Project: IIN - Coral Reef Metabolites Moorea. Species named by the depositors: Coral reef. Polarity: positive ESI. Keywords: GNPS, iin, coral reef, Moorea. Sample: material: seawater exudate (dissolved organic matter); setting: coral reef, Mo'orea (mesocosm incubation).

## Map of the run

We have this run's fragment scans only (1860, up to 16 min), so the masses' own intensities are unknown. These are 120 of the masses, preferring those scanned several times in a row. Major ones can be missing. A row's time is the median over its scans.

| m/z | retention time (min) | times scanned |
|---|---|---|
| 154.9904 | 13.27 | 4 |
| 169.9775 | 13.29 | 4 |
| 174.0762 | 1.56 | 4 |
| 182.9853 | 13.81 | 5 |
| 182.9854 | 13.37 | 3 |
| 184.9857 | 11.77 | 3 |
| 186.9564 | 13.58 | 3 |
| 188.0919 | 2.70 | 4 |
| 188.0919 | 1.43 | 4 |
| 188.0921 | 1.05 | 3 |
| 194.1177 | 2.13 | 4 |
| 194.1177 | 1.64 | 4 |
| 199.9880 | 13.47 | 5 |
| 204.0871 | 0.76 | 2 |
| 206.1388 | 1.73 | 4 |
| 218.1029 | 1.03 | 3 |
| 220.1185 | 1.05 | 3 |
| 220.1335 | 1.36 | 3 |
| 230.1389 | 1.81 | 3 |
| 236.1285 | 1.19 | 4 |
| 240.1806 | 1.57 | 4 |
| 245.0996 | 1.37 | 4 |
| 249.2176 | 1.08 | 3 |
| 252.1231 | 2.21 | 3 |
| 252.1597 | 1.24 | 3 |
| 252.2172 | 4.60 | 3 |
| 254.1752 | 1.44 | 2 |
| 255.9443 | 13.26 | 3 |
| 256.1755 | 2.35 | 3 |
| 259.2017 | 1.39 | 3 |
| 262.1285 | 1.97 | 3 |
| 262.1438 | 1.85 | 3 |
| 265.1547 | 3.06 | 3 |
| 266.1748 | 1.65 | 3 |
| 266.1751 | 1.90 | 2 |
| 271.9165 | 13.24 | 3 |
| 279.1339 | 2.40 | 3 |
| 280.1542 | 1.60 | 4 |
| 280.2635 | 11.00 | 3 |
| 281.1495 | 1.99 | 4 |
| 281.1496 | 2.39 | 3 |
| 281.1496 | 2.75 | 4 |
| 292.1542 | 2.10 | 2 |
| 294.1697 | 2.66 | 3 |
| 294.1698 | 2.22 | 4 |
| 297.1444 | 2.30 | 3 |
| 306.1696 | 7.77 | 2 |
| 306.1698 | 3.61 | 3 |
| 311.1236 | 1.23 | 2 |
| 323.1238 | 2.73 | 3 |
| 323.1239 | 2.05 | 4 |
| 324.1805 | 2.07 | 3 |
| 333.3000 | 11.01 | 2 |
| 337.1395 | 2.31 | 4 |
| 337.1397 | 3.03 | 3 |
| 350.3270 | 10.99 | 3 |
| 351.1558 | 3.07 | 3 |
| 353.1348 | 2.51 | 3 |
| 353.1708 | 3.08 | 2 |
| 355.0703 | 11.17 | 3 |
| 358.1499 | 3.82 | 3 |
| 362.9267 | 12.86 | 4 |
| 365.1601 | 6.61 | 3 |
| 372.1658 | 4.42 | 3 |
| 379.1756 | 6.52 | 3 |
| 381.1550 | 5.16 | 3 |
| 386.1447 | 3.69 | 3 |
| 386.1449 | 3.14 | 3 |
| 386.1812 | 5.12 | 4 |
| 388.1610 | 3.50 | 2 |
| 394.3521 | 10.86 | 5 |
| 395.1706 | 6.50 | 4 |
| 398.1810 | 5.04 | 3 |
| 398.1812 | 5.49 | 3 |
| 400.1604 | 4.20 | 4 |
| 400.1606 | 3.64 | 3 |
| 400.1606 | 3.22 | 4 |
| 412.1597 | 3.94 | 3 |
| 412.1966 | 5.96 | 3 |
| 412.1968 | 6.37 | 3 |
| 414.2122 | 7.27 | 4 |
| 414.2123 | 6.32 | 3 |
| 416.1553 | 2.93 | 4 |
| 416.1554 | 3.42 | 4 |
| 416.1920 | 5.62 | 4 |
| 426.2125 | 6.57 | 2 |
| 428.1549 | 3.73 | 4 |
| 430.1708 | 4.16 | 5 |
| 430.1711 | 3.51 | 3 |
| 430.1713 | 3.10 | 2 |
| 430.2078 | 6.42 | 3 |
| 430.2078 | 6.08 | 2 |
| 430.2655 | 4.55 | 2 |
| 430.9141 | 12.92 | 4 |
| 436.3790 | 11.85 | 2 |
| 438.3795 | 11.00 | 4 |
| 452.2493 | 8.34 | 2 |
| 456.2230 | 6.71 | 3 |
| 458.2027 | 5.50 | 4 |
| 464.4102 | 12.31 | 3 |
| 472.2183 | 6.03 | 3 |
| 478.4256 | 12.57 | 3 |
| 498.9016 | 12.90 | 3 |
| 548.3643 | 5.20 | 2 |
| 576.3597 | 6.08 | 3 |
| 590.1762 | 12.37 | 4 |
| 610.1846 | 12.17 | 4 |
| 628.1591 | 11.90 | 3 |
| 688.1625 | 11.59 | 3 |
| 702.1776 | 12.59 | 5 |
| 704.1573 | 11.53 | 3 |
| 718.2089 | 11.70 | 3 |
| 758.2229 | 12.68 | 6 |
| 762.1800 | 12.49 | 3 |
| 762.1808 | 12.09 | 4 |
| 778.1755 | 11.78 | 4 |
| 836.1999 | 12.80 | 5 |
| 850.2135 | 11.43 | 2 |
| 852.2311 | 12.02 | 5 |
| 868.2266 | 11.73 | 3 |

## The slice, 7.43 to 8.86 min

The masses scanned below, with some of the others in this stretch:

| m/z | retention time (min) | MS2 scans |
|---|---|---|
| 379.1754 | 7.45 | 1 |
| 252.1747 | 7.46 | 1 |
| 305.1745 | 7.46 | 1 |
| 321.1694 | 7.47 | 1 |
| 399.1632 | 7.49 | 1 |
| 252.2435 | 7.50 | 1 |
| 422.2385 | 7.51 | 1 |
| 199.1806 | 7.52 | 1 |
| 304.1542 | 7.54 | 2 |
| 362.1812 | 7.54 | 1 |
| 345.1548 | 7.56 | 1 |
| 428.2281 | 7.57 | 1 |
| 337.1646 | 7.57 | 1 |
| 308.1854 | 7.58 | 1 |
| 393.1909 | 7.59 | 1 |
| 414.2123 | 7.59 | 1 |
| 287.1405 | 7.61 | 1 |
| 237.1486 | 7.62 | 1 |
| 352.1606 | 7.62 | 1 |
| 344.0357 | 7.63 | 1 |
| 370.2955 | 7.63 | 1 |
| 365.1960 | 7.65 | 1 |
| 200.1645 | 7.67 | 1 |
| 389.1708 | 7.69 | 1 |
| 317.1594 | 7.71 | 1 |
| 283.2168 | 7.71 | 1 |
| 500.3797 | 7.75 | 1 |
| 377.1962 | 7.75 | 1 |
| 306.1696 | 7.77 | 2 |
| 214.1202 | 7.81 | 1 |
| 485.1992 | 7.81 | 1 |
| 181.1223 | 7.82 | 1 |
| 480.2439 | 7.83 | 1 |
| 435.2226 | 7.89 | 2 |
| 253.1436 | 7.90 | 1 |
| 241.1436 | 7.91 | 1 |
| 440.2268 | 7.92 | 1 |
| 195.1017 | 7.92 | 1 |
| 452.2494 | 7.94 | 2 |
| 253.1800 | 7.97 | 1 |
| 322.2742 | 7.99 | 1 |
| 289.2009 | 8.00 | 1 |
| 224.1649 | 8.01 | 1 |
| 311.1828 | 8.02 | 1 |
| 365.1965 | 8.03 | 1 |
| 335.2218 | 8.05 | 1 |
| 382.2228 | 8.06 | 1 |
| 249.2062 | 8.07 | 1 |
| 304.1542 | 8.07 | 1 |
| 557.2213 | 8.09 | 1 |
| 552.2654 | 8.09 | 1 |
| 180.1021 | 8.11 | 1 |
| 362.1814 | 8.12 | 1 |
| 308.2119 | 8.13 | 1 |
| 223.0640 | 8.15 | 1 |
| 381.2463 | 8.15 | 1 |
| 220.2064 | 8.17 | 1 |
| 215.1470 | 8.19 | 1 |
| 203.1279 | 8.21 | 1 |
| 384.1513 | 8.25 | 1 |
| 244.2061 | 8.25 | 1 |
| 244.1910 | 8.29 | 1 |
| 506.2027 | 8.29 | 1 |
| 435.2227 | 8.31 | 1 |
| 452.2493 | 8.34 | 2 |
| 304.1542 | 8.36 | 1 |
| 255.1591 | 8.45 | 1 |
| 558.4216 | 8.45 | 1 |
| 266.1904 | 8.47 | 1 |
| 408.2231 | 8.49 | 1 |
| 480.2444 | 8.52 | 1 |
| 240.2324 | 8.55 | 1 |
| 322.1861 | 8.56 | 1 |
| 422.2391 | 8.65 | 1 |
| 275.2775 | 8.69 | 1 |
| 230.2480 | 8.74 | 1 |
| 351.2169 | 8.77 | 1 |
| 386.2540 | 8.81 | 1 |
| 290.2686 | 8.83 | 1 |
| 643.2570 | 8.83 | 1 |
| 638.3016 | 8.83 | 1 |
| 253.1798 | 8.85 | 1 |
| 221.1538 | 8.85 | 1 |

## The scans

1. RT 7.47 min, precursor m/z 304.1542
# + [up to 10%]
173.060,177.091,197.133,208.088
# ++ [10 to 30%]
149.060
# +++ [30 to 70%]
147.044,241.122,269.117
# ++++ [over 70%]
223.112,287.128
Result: Ion C17H22NO4+, likely [M+NH4]+ of C17H18O4; structure open.
Peak formulas, by exact mass:
- m/z 287.128 C17H19O4+
- m/z 269.117 C17H17O3+
- m/z 241.122 C16H17O2+
- m/z 223.112 C16H15O+
- m/z 197.133 C15H17+
- m/z 173.060 C11H9O2+
- m/z 149.060 C9H9O2+
- m/z 147.044 C9H7O2+

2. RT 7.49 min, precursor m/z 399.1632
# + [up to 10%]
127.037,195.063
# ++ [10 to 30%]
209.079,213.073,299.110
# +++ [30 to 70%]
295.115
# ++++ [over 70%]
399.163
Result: Ion C17H28NaO9+, likely [M+Na]+ of C17H28O9; structure open. Class: Carboxylic acids and derivatives.
Structure candidates for C17H28O9 [M+Na]+, most likely first:
- 20% COC(=O)CC(C)OC(=O)CC(C)OC(=O)CC(C)OC(=O)CC(C)O (in silico)
- 80% other
Peak formulas, by exact mass:
- m/z 399.163 C17H28NaO9+ precursor
- m/z 299.110 C12H20NaO7+
- m/z 295.115 C13H20NaO6+
- m/z 213.073 C8H14NaO5+
- m/z 209.079 C9H14NaO4+
- m/z 195.063 C8H12NaO4+
- m/z 127.037 C4H8NaO3+

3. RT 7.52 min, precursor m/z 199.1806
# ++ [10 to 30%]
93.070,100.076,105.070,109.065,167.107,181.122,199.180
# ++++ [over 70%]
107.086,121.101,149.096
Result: Ion C11H23N2O+, likely [M+H]+ of C11H22N2O; structure open.
Peak formulas, by exact mass:
- m/z 199.180 C11H23N2O+ precursor
- m/z 121.101 C9H13+
- m/z 109.065 C7H9O+
- m/z 107.086 C8H11+
- m/z 105.070 C8H9+
- m/z 100.076 C5H10NO+
- m/z 93.070 C7H9+

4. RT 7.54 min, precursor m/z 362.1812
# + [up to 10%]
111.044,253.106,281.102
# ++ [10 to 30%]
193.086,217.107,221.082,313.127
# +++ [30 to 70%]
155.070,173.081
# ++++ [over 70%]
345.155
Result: Ion C16H28NO8+, likely [M+NH4]+ of C16H24O8; structure open.
Structure candidates for C16H24O8 [M+NH4]+, most likely first:
- 14% 1,4,11,14-tetraoxacycloicosane-5,10,15,20-tetrone, O=C1CCCCC(=O)OCCOC(=O)CCCCC(=O)OCCO1
- 86% other
Peak formulas, by exact mass:
- m/z 345.155 C16H25O8+
- m/z 313.127 C15H21O7+
- m/z 281.102 C14H17O6+
- m/z 253.106 C13H17O5+
- m/z 217.107 C10H17O5+
- m/z 193.086 C11H13O3+
- m/z 173.081 C8H13O4+
- m/z 155.070 C8H11O3+
- m/z 111.044 C6H7O2+

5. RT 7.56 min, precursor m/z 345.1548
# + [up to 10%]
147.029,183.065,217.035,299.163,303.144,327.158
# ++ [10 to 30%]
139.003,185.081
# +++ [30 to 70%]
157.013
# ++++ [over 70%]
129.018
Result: Elutes with scan 4, and together they fit one molecule, C16H24O8, as [M+NH4]+ there and [M+H]+ here. That would make the ion C16H25O8+.
Peak formulas, by exact mass:
- m/z 303.144 C14H23O7+
- m/z 217.035 C8H9O7+
- m/z 185.081 C9H13O4+
- m/z 183.065 C9H11O4+
- m/z 157.013 C6H5O5+
- m/z 147.029 C5H7O5+
- m/z 129.018 C5H5O4+

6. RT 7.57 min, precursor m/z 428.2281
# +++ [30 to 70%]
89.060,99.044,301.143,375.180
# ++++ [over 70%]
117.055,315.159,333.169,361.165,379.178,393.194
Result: Ion C21H34NO8+, likely [M+NH4]+ of C21H30O8; structure open.
Peak formulas, by exact mass:
- m/z 375.180 C21H27O6+
- m/z 361.165 C20H25O6+
- m/z 333.169 C19H25O5+
- m/z 315.159 C19H23O4+
- m/z 301.143 C18H21O4+
- m/z 117.055 C5H9O3+
- m/z 99.044 C5H7O2+
- m/z 89.060 C4H9O2+

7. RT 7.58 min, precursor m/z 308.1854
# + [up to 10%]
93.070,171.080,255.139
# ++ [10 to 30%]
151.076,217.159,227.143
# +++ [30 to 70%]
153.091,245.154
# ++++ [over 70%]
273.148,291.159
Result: Ion C17H26NO4+, likely [M+NH4]+ of C17H22O4; structure open.
Peak formulas, by exact mass:
- m/z 291.159 C17H23O4+
- m/z 273.148 C17H21O3+
- m/z 255.139 C17H19O2+
- m/z 245.154 C16H21O2+
- m/z 227.143 C16H19O+
- m/z 217.159 C15H21O+
- m/z 153.091 C9H13O2+
- m/z 151.076 C9H11O2+
- m/z 93.070 C7H9+

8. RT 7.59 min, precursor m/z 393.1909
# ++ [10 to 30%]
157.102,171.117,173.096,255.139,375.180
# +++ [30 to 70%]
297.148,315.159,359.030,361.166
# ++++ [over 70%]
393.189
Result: Elutes with scan 6, and the two masses fit one molecule, C21H30O8, as [M+NH4]+ there and [M+H-H2O]+ here. That would make the ion C21H29O7+.
Peak formulas, by exact mass:
- m/z 393.189 C21H29O7+ precursor
- m/z 375.180 C21H27O6+
- m/z 361.166 C20H25O6+
- m/z 315.159 C19H23O4+
- m/z 297.148 C19H21O3+
- m/z 255.139 C17H19O2+
- m/z 173.096 C12H13O+
- m/z 171.117 C13H15+
- m/z 157.102 C12H13+

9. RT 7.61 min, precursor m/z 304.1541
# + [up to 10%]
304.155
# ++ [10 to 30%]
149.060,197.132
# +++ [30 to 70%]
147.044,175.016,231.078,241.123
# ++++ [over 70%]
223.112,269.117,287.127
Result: Ion C17H22NO4+, likely [M+NH4]+ of C17H18O4; structure open.
Peak formulas, by exact mass:
- m/z 304.155 C17H22NO4+ precursor
- m/z 287.127 C17H19O4+
- m/z 269.117 C17H17O3+
- m/z 241.123 C16H17O2+
- m/z 223.112 C16H15O+
- m/z 197.132 C15H17+
- m/z 149.060 C9H9O2+
- m/z 147.044 C9H7O2+

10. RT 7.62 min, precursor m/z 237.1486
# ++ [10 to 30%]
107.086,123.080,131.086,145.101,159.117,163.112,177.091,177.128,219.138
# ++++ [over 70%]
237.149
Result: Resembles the [M+H-H2O]+ spectrum of Walleminone (C=C1CC(O)C(O)C(C)C(=O)CC2C1CC2(C)C, m/z 235.1693); the precursor differs by +O -CH2. That gives C14H21O3+. The link is tentative.
Peak formulas, by exact mass:
- m/z 237.149 C14H21O3+ precursor
- m/z 219.138 C14H19O2+
- m/z 177.128 C12H17O+
- m/z 177.091 C11H13O2+
- m/z 163.112 C11H15O+
- m/z 159.117 C12H15+
- m/z 145.101 C11H13+
- m/z 131.086 C10H11+
- m/z 123.080 C8H11O+
- m/z 107.086 C8H11+

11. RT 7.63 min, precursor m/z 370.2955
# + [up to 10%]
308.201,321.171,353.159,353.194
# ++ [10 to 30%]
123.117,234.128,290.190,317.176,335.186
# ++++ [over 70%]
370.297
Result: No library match. No formula scored well. Small ions: 123.117 C9H15+.

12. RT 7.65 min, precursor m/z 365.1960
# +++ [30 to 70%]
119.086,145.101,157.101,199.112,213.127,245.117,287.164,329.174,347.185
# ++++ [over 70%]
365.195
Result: The ion is C20H29O6+.
Peak formulas, by exact mass:
- m/z 365.195 C20H29O6+ precursor
- m/z 347.185 C20H27O5+
- m/z 329.174 C20H25O4+
- m/z 287.164 C18H23O3+
- m/z 245.117 C15H17O3+
- m/z 213.127 C15H17O+
- m/z 199.112 C14H15O+
- m/z 157.101 C12H13+
- m/z 145.101 C11H13+
- m/z 119.086 C9H11+

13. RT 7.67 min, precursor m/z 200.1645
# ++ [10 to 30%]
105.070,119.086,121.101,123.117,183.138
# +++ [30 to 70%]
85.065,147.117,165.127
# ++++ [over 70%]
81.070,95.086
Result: The ion is C11H22NO2+.
Peak formulas, by exact mass:
- m/z 183.138 C11H19O2+
- m/z 165.127 C11H17O+
- m/z 147.117 C11H15+
- m/z 123.117 C9H15+
- m/z 121.101 C9H13+
- m/z 119.086 C9H11+
- m/z 105.070 C8H9+
- m/z 95.086 C7H11+
- m/z 85.065 C5H9O+
- m/z 81.070 C6H9+

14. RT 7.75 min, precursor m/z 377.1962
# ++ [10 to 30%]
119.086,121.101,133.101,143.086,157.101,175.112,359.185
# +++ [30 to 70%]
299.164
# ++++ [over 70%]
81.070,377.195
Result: The ion is C21H29O6+.
Peak formulas, by exact mass:
- m/z 377.195 C21H29O6+ precursor
- m/z 359.185 C21H27O5+
- m/z 299.164 C19H23O3+
- m/z 175.112 C12H15O+
- m/z 157.101 C12H13+
- m/z 143.086 C11H11+
- m/z 133.101 C10H13+
- m/z 121.101 C9H13+
- m/z 119.086 C9H11+
- m/z 81.070 C6H9+

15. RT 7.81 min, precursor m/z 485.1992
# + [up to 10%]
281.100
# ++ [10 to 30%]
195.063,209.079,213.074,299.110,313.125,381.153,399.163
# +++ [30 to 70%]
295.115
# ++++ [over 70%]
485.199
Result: Ion C21H34NaO11+, likely [M+Na]+ of C21H34O11; structure open. Class: Carboxylic acids and derivatives.
Structure candidates for C21H34O11 [M+Na]+, most likely first:
- 23% COC(=O)CC(C)OC(=O)CC(C)OC(=O)CC(C)OC(=O)CC(C)OC(=O)CC(C)O (in silico)
- 77% other
Peak formulas, by exact mass:
- m/z 485.199 C21H34NaO11+ precursor
- m/z 399.163 C17H28NaO9+
- m/z 381.153 C17H26NaO8+
- m/z 313.125 C13H22NaO7+
- m/z 299.110 C12H20NaO7+
- m/z 295.115 C13H20NaO6+
- m/z 281.100 C12H18NaO6+
- m/z 213.074 C8H14NaO5+
- m/z 209.079 C9H14NaO4+
- m/z 195.063 C8H12NaO4+

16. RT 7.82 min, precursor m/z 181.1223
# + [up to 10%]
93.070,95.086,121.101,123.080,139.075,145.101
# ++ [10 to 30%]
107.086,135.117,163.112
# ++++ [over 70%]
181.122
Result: Dihydroactinidiolide, C11H16O2, [M+H]+, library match (level 2). SMILES CC1(C)CCCC2(C)OC(=O)C=C12. Class: Benzofurans.
Peak formulas, by exact mass:
- m/z 181.122 C11H17O2+ precursor
- m/z 163.112 C11H15O+
- m/z 145.101 C11H13+
- m/z 139.075 C8H11O2+
- m/z 135.117 C10H15+
- m/z 123.080 C8H11O+
- m/z 121.101 C9H13+
- m/z 107.086 C8H11+
- m/z 95.086 C7H11+
- m/z 93.070 C7H9+

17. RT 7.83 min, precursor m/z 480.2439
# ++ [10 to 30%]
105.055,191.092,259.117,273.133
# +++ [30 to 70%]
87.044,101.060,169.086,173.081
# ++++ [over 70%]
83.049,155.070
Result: Elutes with scan 15, and the two masses fit one molecule, C21H34O11, as [M+Na]+ there and [M+NH4]+ here. That would make the ion C21H38NO11+.
Peak formulas, by exact mass:
- m/z 273.133 C13H21O6+
- m/z 259.117 C12H19O6+
- m/z 191.092 C8H15O5+
- m/z 173.081 C8H13O4+
- m/z 169.086 C9H13O3+
- m/z 155.070 C8H11O3+
- m/z 105.055 C4H9O3+
- m/z 101.060 C5H9O2+
- m/z 87.044 C4H7O2+
- m/z 83.049 C5H7O+

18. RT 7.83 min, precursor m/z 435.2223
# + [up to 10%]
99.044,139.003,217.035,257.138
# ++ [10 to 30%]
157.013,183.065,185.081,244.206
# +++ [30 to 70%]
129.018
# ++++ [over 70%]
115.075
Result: Ion C20H35O10+, likely [M+H]+ of C20H34O10; structure open. Class: Carboxylic acids and derivatives.
Peak formulas, by exact mass:
- m/z 185.081 C9H13O4+
- m/z 183.065 C9H11O4+
- m/z 157.013 C6H5O5+
- m/z 129.018 C5H5O4+
- m/z 115.075 C6H11O2+

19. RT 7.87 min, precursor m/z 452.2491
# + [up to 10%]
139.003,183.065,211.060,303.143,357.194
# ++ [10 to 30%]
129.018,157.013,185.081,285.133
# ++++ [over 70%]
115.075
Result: Comes out with scan 18, and the two masses fit one molecule, C20H34O10, as [M+H]+ there and [M+NH4]+ here. So this ion is probably C20H38NO10+.
Peak formulas, by exact mass:
- m/z 211.060 C10H11O5+
- m/z 185.081 C9H13O4+
- m/z 157.013 C6H5O5+
- m/z 129.018 C5H5O4+
- m/z 115.075 C6H11O2+

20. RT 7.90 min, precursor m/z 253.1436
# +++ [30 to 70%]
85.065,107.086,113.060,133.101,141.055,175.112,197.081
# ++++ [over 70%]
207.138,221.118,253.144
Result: Ion C14H21O4+, likely [M+H]+ of C14H20O4; structure open.
Peak formulas, by exact mass:
- m/z 253.144 C14H21O4+ precursor
- m/z 221.118 C13H17O3+
- m/z 207.138 C13H19O2+
- m/z 197.081 C10H13O4+
- m/z 175.112 C12H15O+
- m/z 141.055 C7H9O3+
- m/z 133.101 C10H13+
- m/z 113.060 C6H9O2+
- m/z 107.086 C8H11+
- m/z 85.065 C5H9O+

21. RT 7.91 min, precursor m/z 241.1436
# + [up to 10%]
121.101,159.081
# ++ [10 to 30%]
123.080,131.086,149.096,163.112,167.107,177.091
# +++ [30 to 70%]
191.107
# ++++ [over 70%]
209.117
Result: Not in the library, but it fragments like Methyl jasmonate (CCC=CCC1C(=O)CCC1CC(=O)OC) offset by +15.9949 = +O. Likely C13H20O4, observed as [M+H]+. Treat the relationship as a lead only.
Peak formulas, by exact mass:
- m/z 209.117 C12H17O3+
- m/z 191.107 C12H15O2+
- m/z 167.107 C10H15O2+
- m/z 163.112 C11H15O+
- m/z 149.096 C10H13O+
- m/z 131.086 C10H11+
- m/z 123.080 C8H11O+
- m/z 121.101 C9H13+

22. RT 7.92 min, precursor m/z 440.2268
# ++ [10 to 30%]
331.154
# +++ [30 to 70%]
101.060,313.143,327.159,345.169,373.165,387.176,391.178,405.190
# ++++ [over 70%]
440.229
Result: Ion C22H34NO8+, likely [M+NH4]+ of C22H30O8; structure open.
Peak formulas, by exact mass:
- m/z 440.229 C22H34NO8+ precursor
- m/z 405.190 C22H29O7+
- m/z 373.165 C21H25O6+
- m/z 345.169 C20H25O5+
- m/z 331.154 C19H23O5+
- m/z 327.159 C20H23O4+
- m/z 313.143 C19H21O4+
- m/z 101.060 C5H9O2+

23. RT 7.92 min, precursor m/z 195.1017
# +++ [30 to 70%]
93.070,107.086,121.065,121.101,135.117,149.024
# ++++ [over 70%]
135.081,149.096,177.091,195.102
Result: Ion C11H15O3+, likely [M+H]+ of C11H14O3; structure open.
Peak formulas, by exact mass:
- m/z 195.102 C11H15O3+ precursor
- m/z 177.091 C11H13O2+
- m/z 149.096 C10H13O+
- m/z 135.081 C9H11O+
- m/z 121.101 C9H13+
- m/z 121.065 C8H9O+
- m/z 107.086 C8H11+
- m/z 93.070 C7H9+

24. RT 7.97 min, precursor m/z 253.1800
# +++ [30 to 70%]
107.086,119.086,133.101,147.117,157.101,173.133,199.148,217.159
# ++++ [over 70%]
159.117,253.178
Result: Level 3: C15H24O3 | [M+H]+ | ilicic acid or isomer | C=C(C(=O)O)C1CCC2(C)CCCC(C)(O)C2C1. Compound class: Lipids and lipid-like molecules / Prenol lipids.
Peak formulas, by exact mass:
- m/z 253.178 C15H25O3+ precursor
- m/z 217.159 C15H21O+
- m/z 199.148 C15H19+
- m/z 173.133 C13H17+
- m/z 159.117 C12H15+
- m/z 157.101 C12H13+
- m/z 147.117 C11H15+
- m/z 133.101 C10H13+
- m/z 119.086 C9H11+
- m/z 107.086 C8H11+

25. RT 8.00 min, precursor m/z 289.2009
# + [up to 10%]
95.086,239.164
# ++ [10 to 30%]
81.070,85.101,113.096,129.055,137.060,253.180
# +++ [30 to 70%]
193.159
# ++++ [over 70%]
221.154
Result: Ion C15H29O5+, likely [M+H]+ of C15H28O5; structure open.
Peak formulas, by exact mass:
- m/z 253.180 C15H25O3+
- m/z 239.164 C14H23O3+
- m/z 221.154 C14H21O2+
- m/z 193.159 C13H21O+
- m/z 137.060 C8H9O2+
- m/z 129.055 C6H9O3+
- m/z 113.096 C7H13O+
- m/z 95.086 C7H11+
- m/z 85.101 C6H13+
- m/z 81.070 C6H9+

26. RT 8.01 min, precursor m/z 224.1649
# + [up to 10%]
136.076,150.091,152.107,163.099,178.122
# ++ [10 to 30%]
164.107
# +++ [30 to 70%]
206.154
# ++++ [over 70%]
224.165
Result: Ion C13H22NO2+, likely [M+H]+ of C13H21NO2; structure open.
Peak formulas, by exact mass:
- m/z 224.165 C13H22NO2+ precursor
- m/z 206.154 C13H20NO+
- m/z 178.122 C11H16NO+
- m/z 164.107 C10H14NO+
- m/z 152.107 C9H14NO+
- m/z 150.091 C9H12NO+

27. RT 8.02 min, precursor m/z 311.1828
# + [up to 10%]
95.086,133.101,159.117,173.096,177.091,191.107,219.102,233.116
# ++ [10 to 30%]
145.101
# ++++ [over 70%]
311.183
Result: Appears at about the same time as scan 25, and the two masses fit one molecule, C15H28O5, as [M+H]+ there and [M+Na]+ here. So this ion is probably C15H28NaO5+.
Peak formulas, by exact mass:
- m/z 311.183 C15H28NaO5+ precursor
- m/z 191.107 C12H15O2+
- m/z 173.096 C12H13O+
- m/z 159.117 C12H15+
- m/z 145.101 C11H13+
- m/z 133.101 C10H13+
- m/z 95.086 C7H11+

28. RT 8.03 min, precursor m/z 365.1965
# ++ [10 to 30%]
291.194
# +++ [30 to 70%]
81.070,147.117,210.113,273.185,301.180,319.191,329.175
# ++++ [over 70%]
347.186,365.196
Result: Ion C20H29O6+, likely [M+H]+ of C20H28O6; structure open.
Peak formulas, by exact mass:
- m/z 365.196 C20H29O6+ precursor
- m/z 347.186 C20H27O5+
- m/z 329.175 C20H25O4+
- m/z 319.191 C19H27O4+
- m/z 301.180 C19H25O3+
- m/z 273.185 C18H25O2+
- m/z 147.117 C11H15+
- m/z 81.070 C6H9+

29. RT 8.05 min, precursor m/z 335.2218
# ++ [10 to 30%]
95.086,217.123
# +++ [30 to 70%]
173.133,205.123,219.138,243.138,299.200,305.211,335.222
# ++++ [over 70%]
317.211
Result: The ion is C20H31O4+.
Peak formulas, by exact mass:
- m/z 335.222 C20H31O4+ precursor
- m/z 317.211 C20H29O3+
- m/z 305.211 C19H29O3+
- m/z 299.200 C20H27O2+
- m/z 219.138 C14H19O2+
- m/z 217.123 C14H17O2+
- m/z 205.123 C13H17O2+
- m/z 173.133 C13H17+
- m/z 95.086 C7H11+

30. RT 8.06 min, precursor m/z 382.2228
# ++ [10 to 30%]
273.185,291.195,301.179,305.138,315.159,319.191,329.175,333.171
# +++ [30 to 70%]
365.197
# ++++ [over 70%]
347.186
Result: Appears at about the same time as scan 28, and together they fit one molecule, C20H28O6, as [M+H]+ there and [M+NH4]+ here. The ion is then C20H32NO6+.
Peak formulas, by exact mass:
- m/z 365.197 C20H29O6+
- m/z 347.186 C20H27O5+
- m/z 333.171 C19H25O5+
- m/z 329.175 C20H25O4+
- m/z 319.191 C19H27O4+
- m/z 315.159 C19H23O4+
- m/z 305.138 C17H21O5+
- m/z 301.179 C19H25O3+
- m/z 291.195 C18H27O3+
- m/z 273.185 C18H25O2+

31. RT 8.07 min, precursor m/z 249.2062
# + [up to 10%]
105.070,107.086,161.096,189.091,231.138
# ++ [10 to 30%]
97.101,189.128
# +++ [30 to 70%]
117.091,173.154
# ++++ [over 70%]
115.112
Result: Ion C13H29O4+, likely [M+H]+ of C13H28O4; structure open. Class: Organooxygen compounds.
Peak formulas, by exact mass:
- m/z 173.154 C10H21O2+
- m/z 117.091 C6H13O2+
- m/z 115.112 C7H15O+
- m/z 107.086 C8H11+
- m/z 105.070 C8H9+
- m/z 97.101 C7H13+

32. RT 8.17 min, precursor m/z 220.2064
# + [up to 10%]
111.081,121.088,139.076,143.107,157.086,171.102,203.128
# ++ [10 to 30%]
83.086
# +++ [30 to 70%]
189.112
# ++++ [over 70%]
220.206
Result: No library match. No formula scored well. Small ions: 83.086 C6H11+.

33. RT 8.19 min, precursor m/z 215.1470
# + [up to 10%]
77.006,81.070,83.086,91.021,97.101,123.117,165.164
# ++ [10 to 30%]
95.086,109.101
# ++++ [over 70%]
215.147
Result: Ion C12H23OS+, likely [M+H]+ of C12H22OS; structure open.
Peak formulas, by exact mass:
- m/z 215.147 C12H23OS+ precursor
- m/z 165.164 C12H21+
- m/z 123.117 C9H15+
- m/z 109.101 C8H13+
- m/z 97.101 C7H13+
- m/z 95.086 C7H11+
- m/z 91.021 C3H7OS+
- m/z 83.086 C6H11+
- m/z 81.070 C6H9+
- m/z 77.006 C2H5OS+

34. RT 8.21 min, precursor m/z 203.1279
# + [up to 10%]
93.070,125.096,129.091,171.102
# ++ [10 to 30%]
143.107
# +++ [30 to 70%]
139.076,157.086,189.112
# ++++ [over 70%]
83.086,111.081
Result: Ion C10H19O4+, likely [M+H]+ of C10H18O4; structure open. Class: Fatty Acyls.
Structure candidates for C10H18O4 [M+H]+, most likely first:
- 18% 8-ethoxy-8-oxooctanoic acid, CCOC(=O)CCCCCCC(=O)O
- 13% Dimethyl suberate, COC(=O)CCCCCCC(=O)OC
- 9% Sebacic acid, O=C(O)CCCCCCCCC(=O)O
- 8% COC(=O)CCCCCCCC(=O)O
- 52% other
Peak formulas, by exact mass:
- m/z 189.112 C9H17O4+
- m/z 171.102 C9H15O3+
- m/z 157.086 C8H13O3+
- m/z 143.107 C8H15O2+
- m/z 139.076 C8H11O2+
- m/z 129.091 C7H13O2+
- m/z 125.096 C8H13O+
- m/z 111.081 C7H11O+
- m/z 93.070 C7H9+
- m/z 83.086 C6H11+

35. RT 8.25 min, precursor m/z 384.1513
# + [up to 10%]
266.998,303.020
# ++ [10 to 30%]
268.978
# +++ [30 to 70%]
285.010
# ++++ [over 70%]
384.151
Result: Likely siloxane background ion.

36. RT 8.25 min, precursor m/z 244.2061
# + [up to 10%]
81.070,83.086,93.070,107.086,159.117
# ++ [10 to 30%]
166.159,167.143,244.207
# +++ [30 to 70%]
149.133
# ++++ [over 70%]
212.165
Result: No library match. No formula scored well. Mass differences fit C6H6 to 166.159. Small ions: 166.159 C11H20N+, 159.117 C12H15+, 149.133 C11H17+, 107.086 C8H11+, 93.070 C7H9+, 83.086 C6H11+, 81.070 C6H9+.

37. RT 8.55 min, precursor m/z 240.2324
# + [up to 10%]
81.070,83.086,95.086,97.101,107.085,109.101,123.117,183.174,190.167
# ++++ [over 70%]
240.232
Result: Tentative composition C15H30NO+.
Peak formulas, by exact mass:
- m/z 240.232 C15H30NO+ precursor
- m/z 183.174 C12H23O+
- m/z 123.117 C9H15+
- m/z 109.101 C8H13+
- m/z 107.085 C8H11+
- m/z 97.101 C7H13+
- m/z 95.086 C7H11+
- m/z 83.086 C6H11+
- m/z 81.070 C6H9+

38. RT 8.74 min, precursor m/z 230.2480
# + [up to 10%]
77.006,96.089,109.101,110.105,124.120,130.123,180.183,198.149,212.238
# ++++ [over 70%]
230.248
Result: Tentative composition C14H32NO+. This spectrum alone may not be enough to confirm it.
Peak formulas, by exact mass:
- m/z 230.248 C14H32NO+ precursor
- m/z 212.238 C14H30N+
- m/z 130.123 C7H16NO+
- m/z 109.101 C8H13+

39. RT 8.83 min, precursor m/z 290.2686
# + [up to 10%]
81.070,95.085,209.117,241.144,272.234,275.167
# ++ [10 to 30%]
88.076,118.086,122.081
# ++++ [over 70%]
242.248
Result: Ion C16H36NO3+, likely [M+H]+ of C16H35NO3; structure open. Class: Organonitrogen compounds.
Structure candidates for C16H35NO3 [M+H]+, most likely first:
- 46% N,N-bis(2-hydroxyethyl)dodecan-1-amine oxide, CCCCCCCCCCCC[N+]([O-])(CCO)CCO
- 54% other
Peak formulas, by exact mass:
- m/z 242.248 C15H32NO+
- m/z 122.081 C4H12NO3+
- m/z 118.086 C5H12NO2+
- m/z 95.085 C7H11+
- m/z 88.076 C4H10NO+
- m/z 81.070 C6H9+

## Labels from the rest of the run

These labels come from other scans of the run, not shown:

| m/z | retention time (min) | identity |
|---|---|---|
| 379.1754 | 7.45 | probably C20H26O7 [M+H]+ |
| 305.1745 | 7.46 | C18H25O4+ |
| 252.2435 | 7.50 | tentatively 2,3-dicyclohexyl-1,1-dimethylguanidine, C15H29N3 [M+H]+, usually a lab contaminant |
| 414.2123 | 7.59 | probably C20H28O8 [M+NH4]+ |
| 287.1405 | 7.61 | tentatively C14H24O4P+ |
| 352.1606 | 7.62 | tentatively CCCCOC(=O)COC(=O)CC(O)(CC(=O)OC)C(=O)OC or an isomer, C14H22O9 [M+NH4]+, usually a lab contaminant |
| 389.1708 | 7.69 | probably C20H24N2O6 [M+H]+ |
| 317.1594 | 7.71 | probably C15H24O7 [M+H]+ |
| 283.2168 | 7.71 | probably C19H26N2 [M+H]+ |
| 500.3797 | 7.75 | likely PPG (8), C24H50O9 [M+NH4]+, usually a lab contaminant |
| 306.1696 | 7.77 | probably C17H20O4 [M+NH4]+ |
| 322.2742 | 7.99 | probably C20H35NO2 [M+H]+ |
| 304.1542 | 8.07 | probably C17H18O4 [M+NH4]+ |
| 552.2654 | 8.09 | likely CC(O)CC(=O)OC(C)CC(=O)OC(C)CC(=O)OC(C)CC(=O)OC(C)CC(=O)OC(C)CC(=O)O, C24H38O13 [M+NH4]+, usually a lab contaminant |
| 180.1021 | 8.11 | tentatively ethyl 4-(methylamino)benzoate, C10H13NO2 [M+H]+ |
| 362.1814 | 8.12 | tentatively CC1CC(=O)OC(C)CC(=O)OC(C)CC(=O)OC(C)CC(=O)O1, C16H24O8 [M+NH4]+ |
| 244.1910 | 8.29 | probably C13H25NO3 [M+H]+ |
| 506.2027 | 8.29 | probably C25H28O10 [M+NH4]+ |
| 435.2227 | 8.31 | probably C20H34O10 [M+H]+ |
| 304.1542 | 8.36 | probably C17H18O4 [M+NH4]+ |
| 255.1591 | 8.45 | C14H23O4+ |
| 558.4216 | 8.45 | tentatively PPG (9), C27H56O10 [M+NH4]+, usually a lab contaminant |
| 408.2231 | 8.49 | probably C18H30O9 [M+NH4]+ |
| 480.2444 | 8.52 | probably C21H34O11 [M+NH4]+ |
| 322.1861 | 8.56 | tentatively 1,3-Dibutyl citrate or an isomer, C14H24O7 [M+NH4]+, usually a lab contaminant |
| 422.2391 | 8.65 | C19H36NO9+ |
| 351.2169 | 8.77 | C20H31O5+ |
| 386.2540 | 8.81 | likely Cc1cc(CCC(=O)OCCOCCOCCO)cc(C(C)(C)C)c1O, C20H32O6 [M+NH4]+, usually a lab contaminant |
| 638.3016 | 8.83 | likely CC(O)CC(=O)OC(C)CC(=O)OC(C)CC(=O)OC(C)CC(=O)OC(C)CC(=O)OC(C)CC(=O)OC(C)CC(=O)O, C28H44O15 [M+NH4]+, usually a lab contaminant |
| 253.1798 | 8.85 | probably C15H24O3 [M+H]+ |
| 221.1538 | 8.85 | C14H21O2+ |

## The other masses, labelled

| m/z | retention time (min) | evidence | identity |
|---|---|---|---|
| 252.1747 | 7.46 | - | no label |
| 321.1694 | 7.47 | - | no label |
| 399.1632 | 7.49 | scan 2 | probably C17H28O9 [M+Na]+ |
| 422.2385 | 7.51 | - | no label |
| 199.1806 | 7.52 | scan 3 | probably C11H22N2O [M+H]+ |
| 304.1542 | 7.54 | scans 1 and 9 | probably C17H18O4 [M+NH4]+ |
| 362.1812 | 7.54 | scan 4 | probably C16H24O8 [M+NH4]+ |
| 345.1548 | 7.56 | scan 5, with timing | probably [M+H]+ of the molecule that gives 362.1812 (C16H24O8) |
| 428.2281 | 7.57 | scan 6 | probably C21H30O8 [M+NH4]+ |
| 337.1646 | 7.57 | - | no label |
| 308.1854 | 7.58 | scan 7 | probably C17H22O4 [M+NH4]+ |
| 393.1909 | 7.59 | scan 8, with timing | probably [M+H-H2O]+ of the molecule that gives 428.2281 (C21H30O8) |
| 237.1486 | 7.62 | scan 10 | C14H21O3+ |
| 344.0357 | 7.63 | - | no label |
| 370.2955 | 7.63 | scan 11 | no label |
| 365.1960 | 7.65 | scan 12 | C20H29O6+ |
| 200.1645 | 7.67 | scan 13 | C11H22NO2+ |
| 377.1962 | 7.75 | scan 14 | C21H29O6+ |
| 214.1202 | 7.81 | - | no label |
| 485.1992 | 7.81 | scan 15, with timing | probably [M+Na]+ of the molecule that gives 480.2439 (C21H34O11) |
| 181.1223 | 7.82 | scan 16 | putatively Dihydroactinidiolide, C11H16O2 [M+H]+ |
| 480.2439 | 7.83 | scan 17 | probably C21H34O11 [M+NH4]+ |
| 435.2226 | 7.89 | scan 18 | probably C20H34O10 [M+H]+ |
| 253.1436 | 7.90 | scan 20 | probably C14H20O4 [M+H]+ |
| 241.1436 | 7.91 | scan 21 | probably C13H20O4 [M+H]+ |
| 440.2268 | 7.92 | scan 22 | probably C22H30O8 [M+NH4]+ |
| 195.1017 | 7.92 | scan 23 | probably C11H14O3 [M+H]+ |
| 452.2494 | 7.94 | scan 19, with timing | probably [M+NH4]+ of the molecule that gives 435.2226 (C20H34O10) |
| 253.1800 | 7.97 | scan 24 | tentatively ilicic acid or an isomer, C15H24O3 [M+H]+ |
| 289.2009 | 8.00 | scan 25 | probably C15H28O5 [M+H]+ |
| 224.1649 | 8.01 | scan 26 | probably C13H21NO2 [M+H]+ |
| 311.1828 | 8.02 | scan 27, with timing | probably [M+Na]+ of the molecule that gives 289.2009 (C15H28O5) |
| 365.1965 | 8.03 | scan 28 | probably C20H28O6 [M+H]+ |
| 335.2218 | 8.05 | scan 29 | C20H31O4+ |
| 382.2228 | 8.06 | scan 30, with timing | probably [M+NH4]+ of the molecule that gives 365.1965 (C20H28O6) |
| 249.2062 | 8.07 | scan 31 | probably C13H28O4 [M+H]+ |
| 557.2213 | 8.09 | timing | probably [M+Na]+ of the molecule that gives 552.2654 (C24H38O13), usually a lab contaminant |
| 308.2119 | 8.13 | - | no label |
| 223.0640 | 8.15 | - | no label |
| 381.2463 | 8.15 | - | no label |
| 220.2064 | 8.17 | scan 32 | no label |
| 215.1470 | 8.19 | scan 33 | probably C12H22OS [M+H]+ |
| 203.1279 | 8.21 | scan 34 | probably C10H18O4 [M+H]+ |
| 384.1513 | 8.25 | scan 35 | probably a siloxane background ion |
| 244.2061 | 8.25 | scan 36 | no label |
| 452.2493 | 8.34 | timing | probably [M+NH4]+ of the molecule that gives 435.2227 (C20H34O10) |
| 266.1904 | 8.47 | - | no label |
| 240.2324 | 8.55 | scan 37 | tentatively C15H30NO+ |
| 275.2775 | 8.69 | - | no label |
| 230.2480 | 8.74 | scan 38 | tentatively C14H32NO+ |
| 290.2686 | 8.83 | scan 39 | probably C16H35NO3 [M+H]+ |
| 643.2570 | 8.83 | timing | probably [M+Na]+ of the molecule that gives 638.3016 (C28H44O15), usually a lab contaminant |

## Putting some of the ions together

- At 7.54 min, 2 masses probably come from one molecule, C16H24O8: 362.1812 [M+NH4]+ and 345.1548 [M+H]+.
- At 7.57 min, 2 masses probably come from one molecule, C21H30O8: 428.2281 [M+NH4]+ and 393.1909 [M+H-H2O]+.
- At 7.83 min, 2 masses probably come from one molecule, C21H34O11: 480.2439 [M+NH4]+ and 485.1992 [M+Na]+.
- At 7.89 min, 2 masses probably come from one molecule, C20H34O10: 435.2226 [M+H]+ and 452.2494 [M+NH4]+.
- At 8.00 min, 2 masses probably come from one molecule, C15H28O5: 289.2009 [M+H]+ and 311.1828 [M+Na]+.
- At 8.03 min, 2 masses probably come from one molecule, C20H28O6: 365.1965 [M+H]+ and 382.2228 [M+NH4]+.
- At 8.09 min, 2 masses probably come from one molecule, likely CC(O)CC(=O)OC(C)CC(=O)OC(C)CC(=O)OC(C)CC(=O)OC(C)CC(=O)OC(C)CC(=O)O (C24H38O13), usually a lab contaminant: 552.2654 [M+NH4]+ and 557.2213 [M+Na]+.
- At 8.31 min, 2 masses probably come from one molecule, C20H34O10: 435.2227 [M+H]+ and 452.2493 [M+NH4]+.
- At 8.83 min, 2 masses probably come from one molecule, likely CC(O)CC(=O)OC(C)CC(=O)OC(C)CC(=O)OC(C)CC(=O)OC(C)CC(=O)OC(C)CC(=O)OC(C)CC(=O)O (C28H44O15), usually a lab contaminant: 638.3016 [M+NH4]+ and 643.2570 [M+Na]+.